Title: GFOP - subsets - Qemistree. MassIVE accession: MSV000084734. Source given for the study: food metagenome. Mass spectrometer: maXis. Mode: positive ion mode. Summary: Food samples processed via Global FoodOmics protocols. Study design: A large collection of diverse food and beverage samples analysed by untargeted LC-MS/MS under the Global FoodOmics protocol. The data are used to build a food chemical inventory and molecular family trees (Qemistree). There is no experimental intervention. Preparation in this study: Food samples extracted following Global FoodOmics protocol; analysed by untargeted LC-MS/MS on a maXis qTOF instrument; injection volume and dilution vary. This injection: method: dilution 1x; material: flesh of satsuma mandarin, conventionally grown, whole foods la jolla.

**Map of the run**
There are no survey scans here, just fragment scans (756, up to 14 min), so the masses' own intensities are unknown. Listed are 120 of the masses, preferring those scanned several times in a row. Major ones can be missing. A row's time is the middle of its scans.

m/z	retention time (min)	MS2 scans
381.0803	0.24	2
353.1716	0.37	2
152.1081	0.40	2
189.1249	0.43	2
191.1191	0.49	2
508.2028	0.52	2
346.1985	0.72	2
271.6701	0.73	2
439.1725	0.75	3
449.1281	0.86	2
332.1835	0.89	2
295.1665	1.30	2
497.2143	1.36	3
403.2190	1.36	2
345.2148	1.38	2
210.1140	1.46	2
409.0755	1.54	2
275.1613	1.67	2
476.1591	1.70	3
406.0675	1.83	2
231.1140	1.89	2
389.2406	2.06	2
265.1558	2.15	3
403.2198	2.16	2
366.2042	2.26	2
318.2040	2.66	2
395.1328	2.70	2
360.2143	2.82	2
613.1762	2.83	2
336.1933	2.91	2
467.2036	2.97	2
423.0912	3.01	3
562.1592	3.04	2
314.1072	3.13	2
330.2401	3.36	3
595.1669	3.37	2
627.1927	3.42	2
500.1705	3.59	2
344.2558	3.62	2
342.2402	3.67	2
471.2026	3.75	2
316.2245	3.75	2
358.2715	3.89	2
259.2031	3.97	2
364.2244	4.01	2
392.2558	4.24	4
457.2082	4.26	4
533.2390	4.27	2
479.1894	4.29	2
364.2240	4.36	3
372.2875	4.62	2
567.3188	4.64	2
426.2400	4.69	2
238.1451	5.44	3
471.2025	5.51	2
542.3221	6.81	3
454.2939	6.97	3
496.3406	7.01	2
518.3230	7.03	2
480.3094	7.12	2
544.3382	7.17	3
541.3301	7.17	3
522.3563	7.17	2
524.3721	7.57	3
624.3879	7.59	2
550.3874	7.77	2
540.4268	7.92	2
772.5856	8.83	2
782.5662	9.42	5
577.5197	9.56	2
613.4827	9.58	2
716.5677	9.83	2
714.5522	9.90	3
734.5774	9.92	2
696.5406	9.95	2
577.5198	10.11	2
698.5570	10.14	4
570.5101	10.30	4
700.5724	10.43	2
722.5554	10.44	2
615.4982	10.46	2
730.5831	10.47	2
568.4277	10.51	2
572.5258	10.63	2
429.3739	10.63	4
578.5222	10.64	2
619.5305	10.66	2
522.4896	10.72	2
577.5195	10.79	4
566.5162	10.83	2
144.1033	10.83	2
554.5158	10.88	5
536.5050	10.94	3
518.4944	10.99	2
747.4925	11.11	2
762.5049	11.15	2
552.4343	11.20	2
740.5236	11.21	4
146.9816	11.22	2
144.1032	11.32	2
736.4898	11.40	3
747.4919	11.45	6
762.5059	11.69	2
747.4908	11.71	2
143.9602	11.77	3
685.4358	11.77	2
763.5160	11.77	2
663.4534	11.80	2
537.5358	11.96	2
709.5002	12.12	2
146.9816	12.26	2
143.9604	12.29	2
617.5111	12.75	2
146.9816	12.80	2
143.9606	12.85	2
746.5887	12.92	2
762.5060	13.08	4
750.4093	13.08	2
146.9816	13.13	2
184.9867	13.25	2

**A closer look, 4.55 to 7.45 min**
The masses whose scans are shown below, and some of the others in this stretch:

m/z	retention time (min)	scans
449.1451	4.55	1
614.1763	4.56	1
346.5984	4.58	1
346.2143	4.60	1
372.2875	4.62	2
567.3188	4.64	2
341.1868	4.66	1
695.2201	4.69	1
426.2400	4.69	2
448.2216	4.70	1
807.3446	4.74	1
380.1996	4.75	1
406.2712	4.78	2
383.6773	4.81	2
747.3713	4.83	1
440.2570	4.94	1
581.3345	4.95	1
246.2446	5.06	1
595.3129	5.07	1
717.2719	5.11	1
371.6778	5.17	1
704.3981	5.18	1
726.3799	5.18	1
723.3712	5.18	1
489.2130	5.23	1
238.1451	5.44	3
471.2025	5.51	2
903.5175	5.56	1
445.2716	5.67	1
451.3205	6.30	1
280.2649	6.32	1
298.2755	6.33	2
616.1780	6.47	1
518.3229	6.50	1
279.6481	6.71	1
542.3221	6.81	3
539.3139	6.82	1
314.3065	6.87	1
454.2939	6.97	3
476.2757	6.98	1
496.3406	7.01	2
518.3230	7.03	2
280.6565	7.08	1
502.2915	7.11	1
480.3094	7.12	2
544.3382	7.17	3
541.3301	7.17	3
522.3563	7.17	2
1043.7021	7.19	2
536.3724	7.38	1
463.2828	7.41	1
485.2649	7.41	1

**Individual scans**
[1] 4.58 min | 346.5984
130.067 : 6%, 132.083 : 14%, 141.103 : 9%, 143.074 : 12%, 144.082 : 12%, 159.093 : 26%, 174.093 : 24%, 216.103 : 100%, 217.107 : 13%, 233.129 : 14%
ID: By mass alone: 144.082 C10H10N+, 132.083 C9H10N+, 130.067 C9H8N+. No formula scored well. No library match.

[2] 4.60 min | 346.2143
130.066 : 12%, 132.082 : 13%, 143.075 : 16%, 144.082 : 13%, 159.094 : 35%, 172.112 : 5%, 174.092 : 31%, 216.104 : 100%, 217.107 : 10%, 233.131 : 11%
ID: [M+H]+ of C19H27N3O3; a weak lead is CCOC(=O)C(Cc1c[nH]c2ccccc12)NC(=O)C(N)CC(C)C or something close to it. Likely class: Carboxylic acids and derivatives.
Peaks:
  233.131: C13H17N2O2+
  216.104: C13H14NO2+
  174.092: C11H12NO+
  159.094: C10H11N2+
  144.082: C10H10N+
  132.082: C9H10N+
  130.066: C9H8N+

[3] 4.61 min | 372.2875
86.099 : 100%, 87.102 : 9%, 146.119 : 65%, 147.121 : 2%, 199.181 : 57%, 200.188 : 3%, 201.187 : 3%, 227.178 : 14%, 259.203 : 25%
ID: C19H38N3O4+; most likely C19H37N3O4 as [M+H]+. No structure assigned.
Peaks:
  259.203: C13H27N2O3+
  227.178: C12H23N2O2+
  199.181: C11H23N2O+
  146.119: C7H16NO2+
  86.099: C5H12N+

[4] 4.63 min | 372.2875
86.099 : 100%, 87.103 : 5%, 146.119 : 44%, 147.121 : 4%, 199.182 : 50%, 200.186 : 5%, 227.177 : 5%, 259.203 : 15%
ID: C19H38N3O4+; most likely C19H37N3O4 as [M+H]+. No structure assigned.
Peaks:
  259.203: C13H27N2O3+
  227.177: C12H23N2O2+
  199.182: C11H23N2O+
  146.119: C7H16NO2+

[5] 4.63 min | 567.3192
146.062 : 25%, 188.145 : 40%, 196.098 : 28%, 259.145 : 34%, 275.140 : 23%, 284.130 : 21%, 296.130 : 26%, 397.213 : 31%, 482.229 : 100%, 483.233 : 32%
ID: Tentative formulas, best first: C31H43N4O6+, score 0.33. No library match.

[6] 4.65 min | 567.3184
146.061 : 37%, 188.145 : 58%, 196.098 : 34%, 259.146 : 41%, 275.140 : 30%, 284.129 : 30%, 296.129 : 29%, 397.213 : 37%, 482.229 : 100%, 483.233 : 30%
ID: Tentative formulas, best first: C31H43N4O6+, score 0.21. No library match.

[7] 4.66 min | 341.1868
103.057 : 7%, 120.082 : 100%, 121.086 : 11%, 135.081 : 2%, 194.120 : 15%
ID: C20H25N2O3+; most likely C20H24N2O3 as [M+H]+. No structure assigned.
Peaks:
  194.120: C11H16NO2+
  120.082: C8H10N+

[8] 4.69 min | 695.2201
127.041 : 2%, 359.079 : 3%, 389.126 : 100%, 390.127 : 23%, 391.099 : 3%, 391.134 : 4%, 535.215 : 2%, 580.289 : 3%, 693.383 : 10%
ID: Ion formula probably C32H39O17+. This ion alone may not settle the call.
Peaks:
  389.126: C20H21O8+

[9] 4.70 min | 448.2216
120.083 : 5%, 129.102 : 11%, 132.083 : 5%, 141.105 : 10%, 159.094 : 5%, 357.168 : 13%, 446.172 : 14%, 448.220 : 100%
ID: C24H31N3NaO4+; most likely C24H31N3O4 as [M+Na]+. No structure assigned. Likely class: Polypeptides. This ion alone may not settle the call.
Peaks:
  448.220: C24H31N3NaO4+ precursor
  159.094: C10H11N2+
  141.105: C7H13N2O+
  129.102: C6H13N2O+
  120.083: C8H10N+

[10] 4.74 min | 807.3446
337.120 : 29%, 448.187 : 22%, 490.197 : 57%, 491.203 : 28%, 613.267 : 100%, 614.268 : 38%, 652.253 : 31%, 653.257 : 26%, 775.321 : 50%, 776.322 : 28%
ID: [M+H]+ of C41H50N4O13; a weak lead is C=CC1=C(C)C(Cc2[nH]c(C3c4[nH]c(Cc5[nH]c(C=O)c(C)c5CCOC5OC(CO)C(O)C(O)C5O)c(C)c4C(=O)C3C(=O)OC)c(CCC(=O)O)c2C)NC1=O or something close to it. Likely class: Tetrapyrroles and derivatives.
Peaks:
  775.321: C40H47N4O12+ loss of CH4O
  653.257: C32H37N4O11+

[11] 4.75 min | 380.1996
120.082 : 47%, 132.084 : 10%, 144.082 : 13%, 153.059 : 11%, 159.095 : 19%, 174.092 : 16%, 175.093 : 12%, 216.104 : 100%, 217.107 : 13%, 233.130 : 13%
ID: C22H26N3O3+; most likely C22H25N3O3 as [M+H]+. No structure assigned. Likely class: Carboxylic acids and derivatives.
Ranked candidates for C22H25N3O3 [M+H]+:
  CCOC(=O)C(Cc1c[nH]c2ccccc12)NC(=O)C(N)Cc1ccccc1 (in silico), p=23%
  none of these, p=77%
Peaks:
  233.130: C13H17N2O2+
  216.104: C13H14NO2+
  174.092: C11H12NO+
  144.082: C10H10N+
  120.082: C8H10N+

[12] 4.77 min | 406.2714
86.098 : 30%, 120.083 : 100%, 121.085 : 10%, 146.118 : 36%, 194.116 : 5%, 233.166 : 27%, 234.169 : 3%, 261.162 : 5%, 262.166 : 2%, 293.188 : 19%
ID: C22H36N3O4+; most likely C22H35N3O4 as [M+H]+. No structure assigned. Likely class: Polypeptides. This scan alone may not settle the call.
Ranked candidates for C22H35N3O4 [M+H]+:
  COC(=O)C(Cc1ccccc1)NC(=O)C(CC(C)C)NC(=O)C(N)CC(C)C (in silico), p=17%
  none of these, p=83%
Peaks:
  293.188: C16H25N2O3+
  261.162: C15H21N2O2+
  233.166: C14H21N2O+
  194.116: C6H16N3O4+
  146.118: C7H16NO2+
  120.083: C8H10N+
  86.098: C5H12N+

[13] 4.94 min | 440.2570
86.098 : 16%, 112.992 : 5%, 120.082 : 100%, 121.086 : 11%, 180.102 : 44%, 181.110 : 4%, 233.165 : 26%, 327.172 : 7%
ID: [M+H]+ of C25H33N3O4; a weak lead is COC(=O)C(Cc1ccccc1)NC(=O)C(CC(C)C)NC(=O)C(N)Cc1ccccc1 or something close to it.
Ranked candidates for C25H33N3O4 [M+H]+:
  COC(=O)C(Cc1ccccc1)NC(=O)C(CC(C)C)NC(=O)C(N)Cc1ccccc1, p=24%
  COC(=O)C(Cc1ccccc1)NC(=O)C(Cc1ccccc1)NC(=O)C(N)CC(C)C (in silico), p=6%
  none of these, p=70%
Peaks:
  327.172: C19H23N2O3+
  233.165: C14H21N2O+
  180.102: C10H14NO2+
  120.082: C8H10N+
  86.098: C5H12N+

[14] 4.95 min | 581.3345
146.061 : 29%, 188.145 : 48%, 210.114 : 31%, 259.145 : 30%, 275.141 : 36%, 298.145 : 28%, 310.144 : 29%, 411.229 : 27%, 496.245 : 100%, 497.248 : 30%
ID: Tentative formulas, best first: C32H45N4O6+, score 0.27. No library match.

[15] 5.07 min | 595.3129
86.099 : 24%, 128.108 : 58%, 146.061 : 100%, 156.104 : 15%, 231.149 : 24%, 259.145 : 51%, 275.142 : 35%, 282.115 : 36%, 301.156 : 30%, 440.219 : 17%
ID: Ion formula probably C32H43N4O7+.
Peaks:
  440.219: C24H30N3O5+
  301.156: C17H21N2O3+
  282.115: C17H16NO3+
  275.142: C15H19N2O3+
  231.149: C14H19N2O+
  156.104: C8H14NO2+
  146.061: C9H8NO+
  128.108: C7H14NO+

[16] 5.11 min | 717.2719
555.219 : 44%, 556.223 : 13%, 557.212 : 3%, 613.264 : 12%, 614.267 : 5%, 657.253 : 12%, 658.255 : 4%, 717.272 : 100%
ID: C34H46NaO15+; most likely C34H46O15 as [M+Na]+. No structure assigned.
Ranked candidates for C34H46O15 [M+Na]+:
  Nomilin glucoside, CC(=O)OC1CC(=O)OC(C)(C)C2CC(=O)C3(C)C(CCC(C)(C(OC4OC(CO)C(O)C(O)C4O)c4ccoc4)C34OC4C(=O)O)C12C, p=23%
  CC(=O)OC(CC(=O)O)C1(C)C(C(C)(C)OC2OC(CO)C(O)C(O)C2O)CC(=O)C2(C)C1CCC1(C)C(c3ccoc3)OC(=O)C3OC312, p=4%
  none of these, p=73%
Peaks:
  717.272: C34H46NaO15+ precursor
  657.253: C32H42NaO13+ loss of C2H4O2
  557.212: C29H33O11+
  555.219: C28H36NaO10+

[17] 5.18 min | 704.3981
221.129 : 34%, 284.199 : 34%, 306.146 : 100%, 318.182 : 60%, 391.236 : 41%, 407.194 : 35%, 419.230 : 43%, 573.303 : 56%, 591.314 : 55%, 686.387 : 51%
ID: C34H54N7O9+; most likely C34H53N7O9 as [M+H]+. No structure assigned. Likely class: Carboxylic acids and derivatives.
Peaks:
  686.387: C34H52N7O8+ loss of H2O
  591.314: C28H43N6O8+
  573.303: C28H41N6O7+
  284.199: C14H26N3O3+
  221.129: C12H17N2O2+

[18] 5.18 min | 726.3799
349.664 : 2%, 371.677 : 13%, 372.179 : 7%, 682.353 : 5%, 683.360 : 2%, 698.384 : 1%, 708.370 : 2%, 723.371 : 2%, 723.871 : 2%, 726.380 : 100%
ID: Elutes with scan 17, and the two masses fit one molecule, C34H53N7O9, as [M+H]+ there and [M+Na]+ here. The ion is then C34H53N7NaO9+.

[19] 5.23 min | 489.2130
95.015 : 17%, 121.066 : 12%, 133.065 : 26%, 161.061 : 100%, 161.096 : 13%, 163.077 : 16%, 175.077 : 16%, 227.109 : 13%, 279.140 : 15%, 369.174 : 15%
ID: C26H33O9+; most likely C26H32O9 as [M+H]+. No structure assigned.
Ranked candidates for C26H32O9 [M+H]+:
  isolimonoic acid, CC1(C)OCC2(C(O)CC(=O)O)C1CC(=O)C1(C)C2CCC2(C)C(c3ccoc3)OC(=O)C3OC321, p=10%
  Ichangin, CC(C)(O)C1CC(=O)C2(C)C(CCC3(C)C(c4ccoc4)OC(=O)C4OC432)C12COC(=O)CC2O, p=5%
  Limonoate A-ring-lactone, CC1(C)OC2CC(=O)OCC23C1CC(=O)C1(C)C3CCC(C)(C(O)c2ccoc2)C12OC2C(=O)O, p=4%
  none of these, p=81%
Peaks:
  369.174: C22H25O5+
  279.140: C19H19O2+
  227.109: C15H15O2+
  175.077: C11H11O2+
  163.077: C10H11O2+
  161.096: C11H13O+
  161.061: C10H9O2+
  133.065: C9H9O+
  121.066: C8H9O+
  95.015: C5H3O2+

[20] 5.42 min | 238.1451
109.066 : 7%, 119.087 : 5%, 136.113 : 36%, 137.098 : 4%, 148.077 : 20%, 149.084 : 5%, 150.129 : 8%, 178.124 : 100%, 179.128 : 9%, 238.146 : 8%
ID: C13H20NO3+; most likely C13H19NO3 as [M+H]+. No structure assigned.
Peaks:
  238.146: C13H20NO3+ precursor
  178.124: C11H16NO+ loss of C2H4O2
  150.129: C10H16N+ loss of C3H4O3
  148.077: C9H10NO+ loss of C4H10O2
  137.098: C9H13O+
  136.113: C9H14N+
  119.087: C9H11+
  109.066: C7H9O+

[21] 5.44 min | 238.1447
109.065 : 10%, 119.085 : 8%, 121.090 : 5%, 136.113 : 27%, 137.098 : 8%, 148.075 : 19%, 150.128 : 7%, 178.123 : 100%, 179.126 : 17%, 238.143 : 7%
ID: C13H20NO3+; most likely C13H19NO3 as [M+H]+. No structure assigned.
Peaks:
  238.143: C13H20NO3+ precursor
  178.123: C11H16NO+ loss of C2H4O2
  150.128: C10H16N+ loss of C3H4O3
  148.075: C9H10NO+ loss of C4H10O2
  137.098: C9H13O+
  136.113: C9H14N+
  119.085: C9H11+
  109.065: C7H9O+

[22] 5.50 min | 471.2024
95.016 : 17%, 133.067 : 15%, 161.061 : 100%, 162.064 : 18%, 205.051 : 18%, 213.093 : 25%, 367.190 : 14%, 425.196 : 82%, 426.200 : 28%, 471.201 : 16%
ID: [M+H]+ of C26H30O8. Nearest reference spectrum Limonin, CC1(C)OC2CC(=O)OCC23C1CC(=O)C1(C)C3CCC2(C)C(c3ccoc3)OC(=O)C3OC321; the fit is partial, so an isomer is as likely. (Lipids and lipid-like molecules / Prenol lipids).
Peaks:
  471.201: C26H31O8+ precursor
  425.196: C25H29O6+ loss of CH2O2
  367.190: C23H27O4+
  213.093: C14H13O2+
  205.051: C11H9O4+
  161.061: C10H9O2+
  133.067: C9H9O+

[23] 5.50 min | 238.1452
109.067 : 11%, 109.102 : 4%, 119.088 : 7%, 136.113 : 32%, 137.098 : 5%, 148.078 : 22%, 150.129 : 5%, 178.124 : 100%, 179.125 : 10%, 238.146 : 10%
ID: C13H20NO3+; most likely C13H19NO3 as [M+H]+. No structure assigned.
Peaks:
  238.146: C13H20NO3+ precursor
  178.124: C11H16NO+ loss of C2H4O2
  150.129: C10H16N+ loss of C3H4O3
  148.078: C9H10NO+ loss of C4H10O2
  137.098: C9H13O+
  136.113: C9H14N+
  119.088: C9H11+
  109.067: C7H9O+

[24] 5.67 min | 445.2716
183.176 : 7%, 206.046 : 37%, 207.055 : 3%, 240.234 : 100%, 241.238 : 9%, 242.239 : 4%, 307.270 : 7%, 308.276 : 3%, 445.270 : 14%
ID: Likely CCCCCCCCCCCC(=O)NCCC[N+](C)(C)CC(O)CS(=O)(=O)[O-] or a close isomer (C20H42N2O5S, [M+Na]+). Likely class: Fatty Acyls.
Peaks:
  445.270: C20H42N2NaO5S+ precursor
  240.234: C15H30NO+
  183.176: C12H23O+

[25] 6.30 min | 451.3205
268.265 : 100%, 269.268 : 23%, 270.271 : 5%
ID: [M+H]+ of C22H46N2O5S; a weak lead is CCCCCCCCCCCCCC(=O)NCCC[N+](C)(C)CC(O)CS(=O)(=O)[O-] or something close to it.
Peaks:
  268.265: C17H34NO+

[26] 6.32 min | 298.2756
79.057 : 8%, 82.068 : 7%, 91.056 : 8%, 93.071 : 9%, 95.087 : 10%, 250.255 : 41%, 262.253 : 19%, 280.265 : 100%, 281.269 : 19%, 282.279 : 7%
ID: C18H36NO2+; most likely C18H35NO2 as [M+H]+. No structure assigned.
Peaks:
  280.265: C18H34NO+ loss of H2O
  262.253: C18H32N+ loss of 2 H2O
  250.255: C17H32N+ loss of CH4O2
  95.087: C7H11+
  93.071: C7H9+
  91.056: C7H7+

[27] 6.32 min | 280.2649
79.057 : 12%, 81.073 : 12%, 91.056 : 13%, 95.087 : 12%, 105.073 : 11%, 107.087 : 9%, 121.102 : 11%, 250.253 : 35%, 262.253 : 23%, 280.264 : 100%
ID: Elutes with scan 26, and the two masses fit one molecule, C18H35NO2, as [M+H]+ there and [M+H-H2O]+ here. So this ion is probably C18H34NO+.
Peaks:
  280.264: C18H34NO+ precursor
  262.253: C18H32N+ loss of H2O
  250.253: C17H32N+ loss of CH2O
  121.102: C9H13+
  107.087: C8H11+
  95.087: C7H11+
  91.056: C7H7+

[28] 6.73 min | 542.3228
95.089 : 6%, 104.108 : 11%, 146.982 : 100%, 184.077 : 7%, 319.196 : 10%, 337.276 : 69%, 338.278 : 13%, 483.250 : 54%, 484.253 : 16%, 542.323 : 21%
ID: C26H50NNaO7P+; most likely C26H50NO7P as [M+Na]+. No structure assigned. Likely class: Glycerophospholipids.
Peaks:
  542.323: C26H50NNaO7P+ precursor
  483.250: C23H41NaO7P+ loss of C3H9N
  184.077: C12H10NO+
  146.982: C2H5NaO4P+
  104.108: C5H14NO+

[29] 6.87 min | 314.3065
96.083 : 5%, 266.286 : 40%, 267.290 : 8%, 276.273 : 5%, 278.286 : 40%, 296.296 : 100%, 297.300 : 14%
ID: C19H40NO2+; most likely C19H39NO2 as [M+H]+. No structure assigned.
Peaks:
  296.296: C19H38NO+ loss of H2O
  278.286: C19H36N+ loss of 2 H2O
  266.286: C18H36N+ loss of CH4O2
  96.083: C6H10N+

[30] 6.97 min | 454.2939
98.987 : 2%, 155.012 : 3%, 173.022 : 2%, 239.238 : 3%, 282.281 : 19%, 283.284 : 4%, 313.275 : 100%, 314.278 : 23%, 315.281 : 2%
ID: [M+H]+ of LPE 16:0, C21H44NO7P (rule-based lipid annotation).
Peaks:
  313.275: C19H37O3+
  282.281: C18H36NO+

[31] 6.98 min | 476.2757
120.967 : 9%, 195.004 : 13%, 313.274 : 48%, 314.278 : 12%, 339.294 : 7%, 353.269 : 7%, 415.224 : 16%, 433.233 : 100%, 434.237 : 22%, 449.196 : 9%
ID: Elutes with scan 30, and together they fit one molecule, C21H44NO7P, as [M+H]+ there and [M+Na]+ here. Tentative: LPE 16:0 (C21H44NO7P, [M+Na]+). Branching and the place of the chain on the backbone are not determined. Belongs to lysophosphatidylethanolamine.
Peaks:
  433.233: C19H39NaO7P+ loss of C2H5N
  415.224: C19H37NaO6P+ loss of C2H7NO
  353.269: C19H38NaO4+
  313.274: C19H37O3+
  195.004: C3H9NaO6P+

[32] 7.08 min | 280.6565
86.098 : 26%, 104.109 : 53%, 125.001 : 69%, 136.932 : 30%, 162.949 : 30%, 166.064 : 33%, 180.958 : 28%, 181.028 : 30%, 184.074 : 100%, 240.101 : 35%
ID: Likely inorganic or metal-containing ion. This scan alone may not settle the call.

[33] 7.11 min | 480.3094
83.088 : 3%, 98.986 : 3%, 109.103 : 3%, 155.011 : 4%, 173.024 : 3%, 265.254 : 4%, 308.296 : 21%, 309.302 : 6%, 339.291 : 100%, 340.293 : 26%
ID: Level 3: LPE 18:1 | C23H46NO7P | [M+H]+.
Peaks:
  339.291: C21H39O3+
  308.296: C20H38NO+

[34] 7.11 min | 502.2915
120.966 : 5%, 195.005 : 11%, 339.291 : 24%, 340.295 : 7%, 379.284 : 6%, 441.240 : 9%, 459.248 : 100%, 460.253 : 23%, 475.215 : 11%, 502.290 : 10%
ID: Comes out with scan 33, and the two masses fit one molecule, C23H46NO7P, as [M+H]+ there and [M+Na]+ here. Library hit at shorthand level: LPE 18:1 | C23H46NO7P | [M+Na]+. Class: lysophosphatidylethanolamine.
Peaks:
  502.290: C23H46NNaO7P+ precursor
  459.248: C21H41NaO7P+ loss of C2H5N
  441.240: C21H39NaO6P+ loss of C2H7NO
  379.284: C21H40NaO4+

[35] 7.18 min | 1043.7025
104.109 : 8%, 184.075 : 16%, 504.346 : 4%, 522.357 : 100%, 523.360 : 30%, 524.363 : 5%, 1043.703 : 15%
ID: Ion formula C52H105N2O14P2+; adduct and structure open. Much of the strong signal is not assigned to this ion.

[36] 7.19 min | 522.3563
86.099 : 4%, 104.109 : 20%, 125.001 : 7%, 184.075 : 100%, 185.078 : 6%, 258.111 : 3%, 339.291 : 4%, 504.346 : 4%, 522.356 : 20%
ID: Level 3: LPC 18:1 | C26H52NO7P | [M+H]+.
Peaks:
  522.356: C26H53NO7P+ precursor
  504.346: C26H51NO6P+ loss of H2O
  339.291: C21H39O3+
  184.075: C5H15NO4P+
  125.001: C2H6O4P+
  104.109: C5H14NO+

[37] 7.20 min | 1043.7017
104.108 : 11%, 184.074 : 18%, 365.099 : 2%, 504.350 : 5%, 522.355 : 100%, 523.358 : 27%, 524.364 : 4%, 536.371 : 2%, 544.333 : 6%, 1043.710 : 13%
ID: Elutes with scan 36, and the two masses fit one molecule, C26H52NO7P, as [M+H]+ there and [2M+H]+ here. That would make the ion C52H105N2O14P2+.

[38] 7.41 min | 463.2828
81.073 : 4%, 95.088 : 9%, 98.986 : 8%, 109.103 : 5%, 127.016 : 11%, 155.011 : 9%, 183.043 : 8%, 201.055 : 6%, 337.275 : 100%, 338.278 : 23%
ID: [M+H]+ of C23H43O7P; a weak lead is CCCCCC=CCC=CCCCCCCCC(=O)OCC(O)COP(=O)(O)OCC or something close to it. Likely class: Glycerophospholipids.
Ranked candidates for C23H43O7P [M+H]+:
  CCCCCC=CCC=CCCCCCCCC(=O)OCC(O)COP(=O)(O)OCC, p=41%
  CCCCCC=CCC=CCCCCCCCC(=O)OC(CO)COP(=O)(O)OCC (in silico), p=5%
  none of these, p=54%
Peaks:
  337.275: C21H37O3+
  183.043: C5H12O5P+
  155.011: C3H8O5P+
  127.016: C2H8O4P+
  109.103: C8H13+
  98.986: H4O4P+
  95.088: C7H11+

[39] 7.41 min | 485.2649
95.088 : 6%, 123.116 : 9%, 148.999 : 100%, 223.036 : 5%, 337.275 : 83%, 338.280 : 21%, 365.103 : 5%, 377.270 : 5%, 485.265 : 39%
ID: Elutes with scan 38, and together they fit one molecule, C23H43O7P, as [M+H]+ there and [M+Na]+ here. [M+Na]+ of C23H43O7P; a weak lead is CCCCCC=CCC=CCCCCCCCC(=O)OCC(O)COP(=O)(O)OCC or something close to it. Likely class: Glycerophospholipids.
Ranked candidates for C23H43O7P [M+Na]+:
  CCCCCC=CCC=CCCCCCCCC(=O)OCC(O)COP(=O)(O)OCC, p=35%
  CCCCCC=CCC=CCCCCCCCC(=O)OCC(O)COP(=O)(OC)OC (in silico), p=7%
  none of these, p=58%
Peaks:
  485.265: C23H43NaO7P+ precursor
  148.999: C2H7NaO4P+
  95.088: C7H11+

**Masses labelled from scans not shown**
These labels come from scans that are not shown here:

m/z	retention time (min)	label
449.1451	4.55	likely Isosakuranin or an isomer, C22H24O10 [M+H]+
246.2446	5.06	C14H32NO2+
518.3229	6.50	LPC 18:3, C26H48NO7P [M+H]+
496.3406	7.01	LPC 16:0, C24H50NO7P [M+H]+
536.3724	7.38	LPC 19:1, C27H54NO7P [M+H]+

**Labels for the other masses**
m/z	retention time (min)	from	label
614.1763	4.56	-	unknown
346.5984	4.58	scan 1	unknown
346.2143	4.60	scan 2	tentatively CCOC(=O)C(Cc1c[nH]c2ccccc12)NC(=O)C(N)CC(C)C or an isomer, C19H27N3O3 [M+H]+
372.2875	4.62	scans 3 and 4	probably C19H37N3O4 [M+H]+
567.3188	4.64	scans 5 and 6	unknown
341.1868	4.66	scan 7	probably C20H24N2O3 [M+H]+
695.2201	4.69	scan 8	tentatively C32H39O17+
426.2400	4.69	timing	probably [M+H]+ of the molecule that gives 448.2216 (C24H31N3O4)
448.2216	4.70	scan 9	probably C24H31N3O4 [M+Na]+
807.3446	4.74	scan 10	tentatively C=CC1=C(C)C(Cc2[nH]c(C3c4[nH]c(Cc5[nH]c(C=O)c(C)c5CCOC5OC(CO)C(O)C(O)C5O)c(C)c4C(=O)C3C(=O)OC)c(CCC(=O)O)c2C)NC1=O or an isomer, C41H50N4O13 [M+H]+
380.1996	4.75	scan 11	probably C22H25N3O3 [M+H]+
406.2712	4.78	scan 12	probably C22H35N3O4 [M+H]+
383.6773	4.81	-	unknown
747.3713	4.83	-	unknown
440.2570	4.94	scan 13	tentatively COC(=O)C(Cc1ccccc1)NC(=O)C(CC(C)C)NC(=O)C(N)Cc1ccccc1 or an isomer, C25H33N3O4 [M+H]+
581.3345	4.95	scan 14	unknown
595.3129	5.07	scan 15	tentatively C32H43N4O7+
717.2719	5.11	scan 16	probably C34H46O15 [M+Na]+
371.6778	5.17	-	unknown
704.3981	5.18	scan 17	probably C34H53N7O9 [M+H]+
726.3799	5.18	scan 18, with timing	probably [M+Na]+ of the molecule that gives 704.3981 (C34H53N7O9)
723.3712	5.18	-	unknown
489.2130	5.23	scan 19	probably C26H32O9 [M+H]+
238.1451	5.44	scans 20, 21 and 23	probably C13H19NO3 [M+H]+
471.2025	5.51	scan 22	tentatively Limonin or an isomer, C26H30O8 [M+H]+
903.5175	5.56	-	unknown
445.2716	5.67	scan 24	likely CCCCCCCCCCCC(=O)NCCC[N+](C)(C)CC(O)CS(=O)(=O)[O-] or an isomer, C20H42N2O5S [M+Na]+, usually a lab contaminant
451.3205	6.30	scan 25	tentatively CCCCCCCCCCCCCC(=O)NCCC[N+](C)(C)CC(O)CS(=O)(=O)[O-] or an isomer, C22H46N2O5S [M+H]+, usually a lab contaminant
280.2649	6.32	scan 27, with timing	probably [M+H-H2O]+ of the molecule that gives 298.2755 (C18H35NO2)
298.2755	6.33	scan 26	probably C18H35NO2 [M+H]+
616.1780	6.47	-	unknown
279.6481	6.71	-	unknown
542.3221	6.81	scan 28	probably C26H50NO7P [M+Na]+
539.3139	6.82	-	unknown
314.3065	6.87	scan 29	probably C19H39NO2 [M+H]+
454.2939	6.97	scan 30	LPE 16:0, C21H44NO7P [M+H]+
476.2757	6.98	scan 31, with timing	probably [M+Na]+ of the molecule that gives 454.2939 (LPE 16:0)
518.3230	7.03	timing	probably [M+Na]+ of the molecule that gives 496.3406 (LPC 16:0)
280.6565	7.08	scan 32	probably an inorganic or metal-containing ion
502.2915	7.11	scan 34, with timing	probably [M+Na]+ of the molecule that gives 480.3094 (LPE 18:1)
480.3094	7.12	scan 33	LPE 18:1, C23H46NO7P [M+H]+
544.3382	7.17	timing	probably [M+Na]+ of the molecule that gives 522.3563 (LPC 18:1)
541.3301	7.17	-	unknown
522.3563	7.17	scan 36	LPC 18:1, C26H52NO7P [M+H]+
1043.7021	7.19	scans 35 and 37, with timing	probably [2M+H]+ of the molecule that gives 522.3563 (LPC 18:1)
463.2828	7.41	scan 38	tentatively CCCCCC=CCC=CCCCCCCCC(=O)OCC(O)COP(=O)(O)OCC or an isomer, C23H43O7P [M+H]+
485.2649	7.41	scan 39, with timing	probably [M+Na]+ of the molecule that gives 463.2828 (tentatively CCCCCC=CCC=CCCCCCCCC(=O)OCC(O)COP(=O)(O)OCC or an isomer)

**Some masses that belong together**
- At 4.70 min, 2 masses probably come from one molecule, C24H31N3O4: 448.2216 [M+Na]+ and 426.2400 [M+H]+.
- At 5.18 min, 2 masses probably come from one molecule, C34H53N7O9: 704.3981 [M+H]+ and 726.3799 [M+Na]+.
- At 6.33 min, 2 masses probably come from one molecule, C18H35NO2: 298.2755 [M+H]+ and 280.2649 [M+H-H2O]+.
- At 6.97 min, 2 masses probably come from one molecule, LPE 16:0 (C21H44NO7P): 454.2939 [M+H]+ and 476.2757 [M+Na]+.
- At 7.01 min, 2 masses probably come from one molecule, LPC 16:0 (C24H50NO7P): 496.3406 [M+H]+ and 518.3230 [M+Na]+.
- At 7.12 min, 2 masses probably come from one molecule, LPE 18:1 (C23H46NO7P): 480.3094 [M+H]+ and 502.2915 [M+Na]+.
- At 7.17 min, 3 masses probably come from one molecule, LPC 18:1 (C26H52NO7P): 522.3563 [M+H]+, 544.3382 [M+Na]+ and 1043.7021 [2M+H]+.
- At 7.41 min, 2 masses probably come from one molecule, tentatively CCCCCC=CCC=CCCCCCCCC(=O)OCC(O)COP(=O)(O)OCC or an isomer (C23H43O7P): 463.2828 [M+H]+ and 485.2649 [M+Na]+.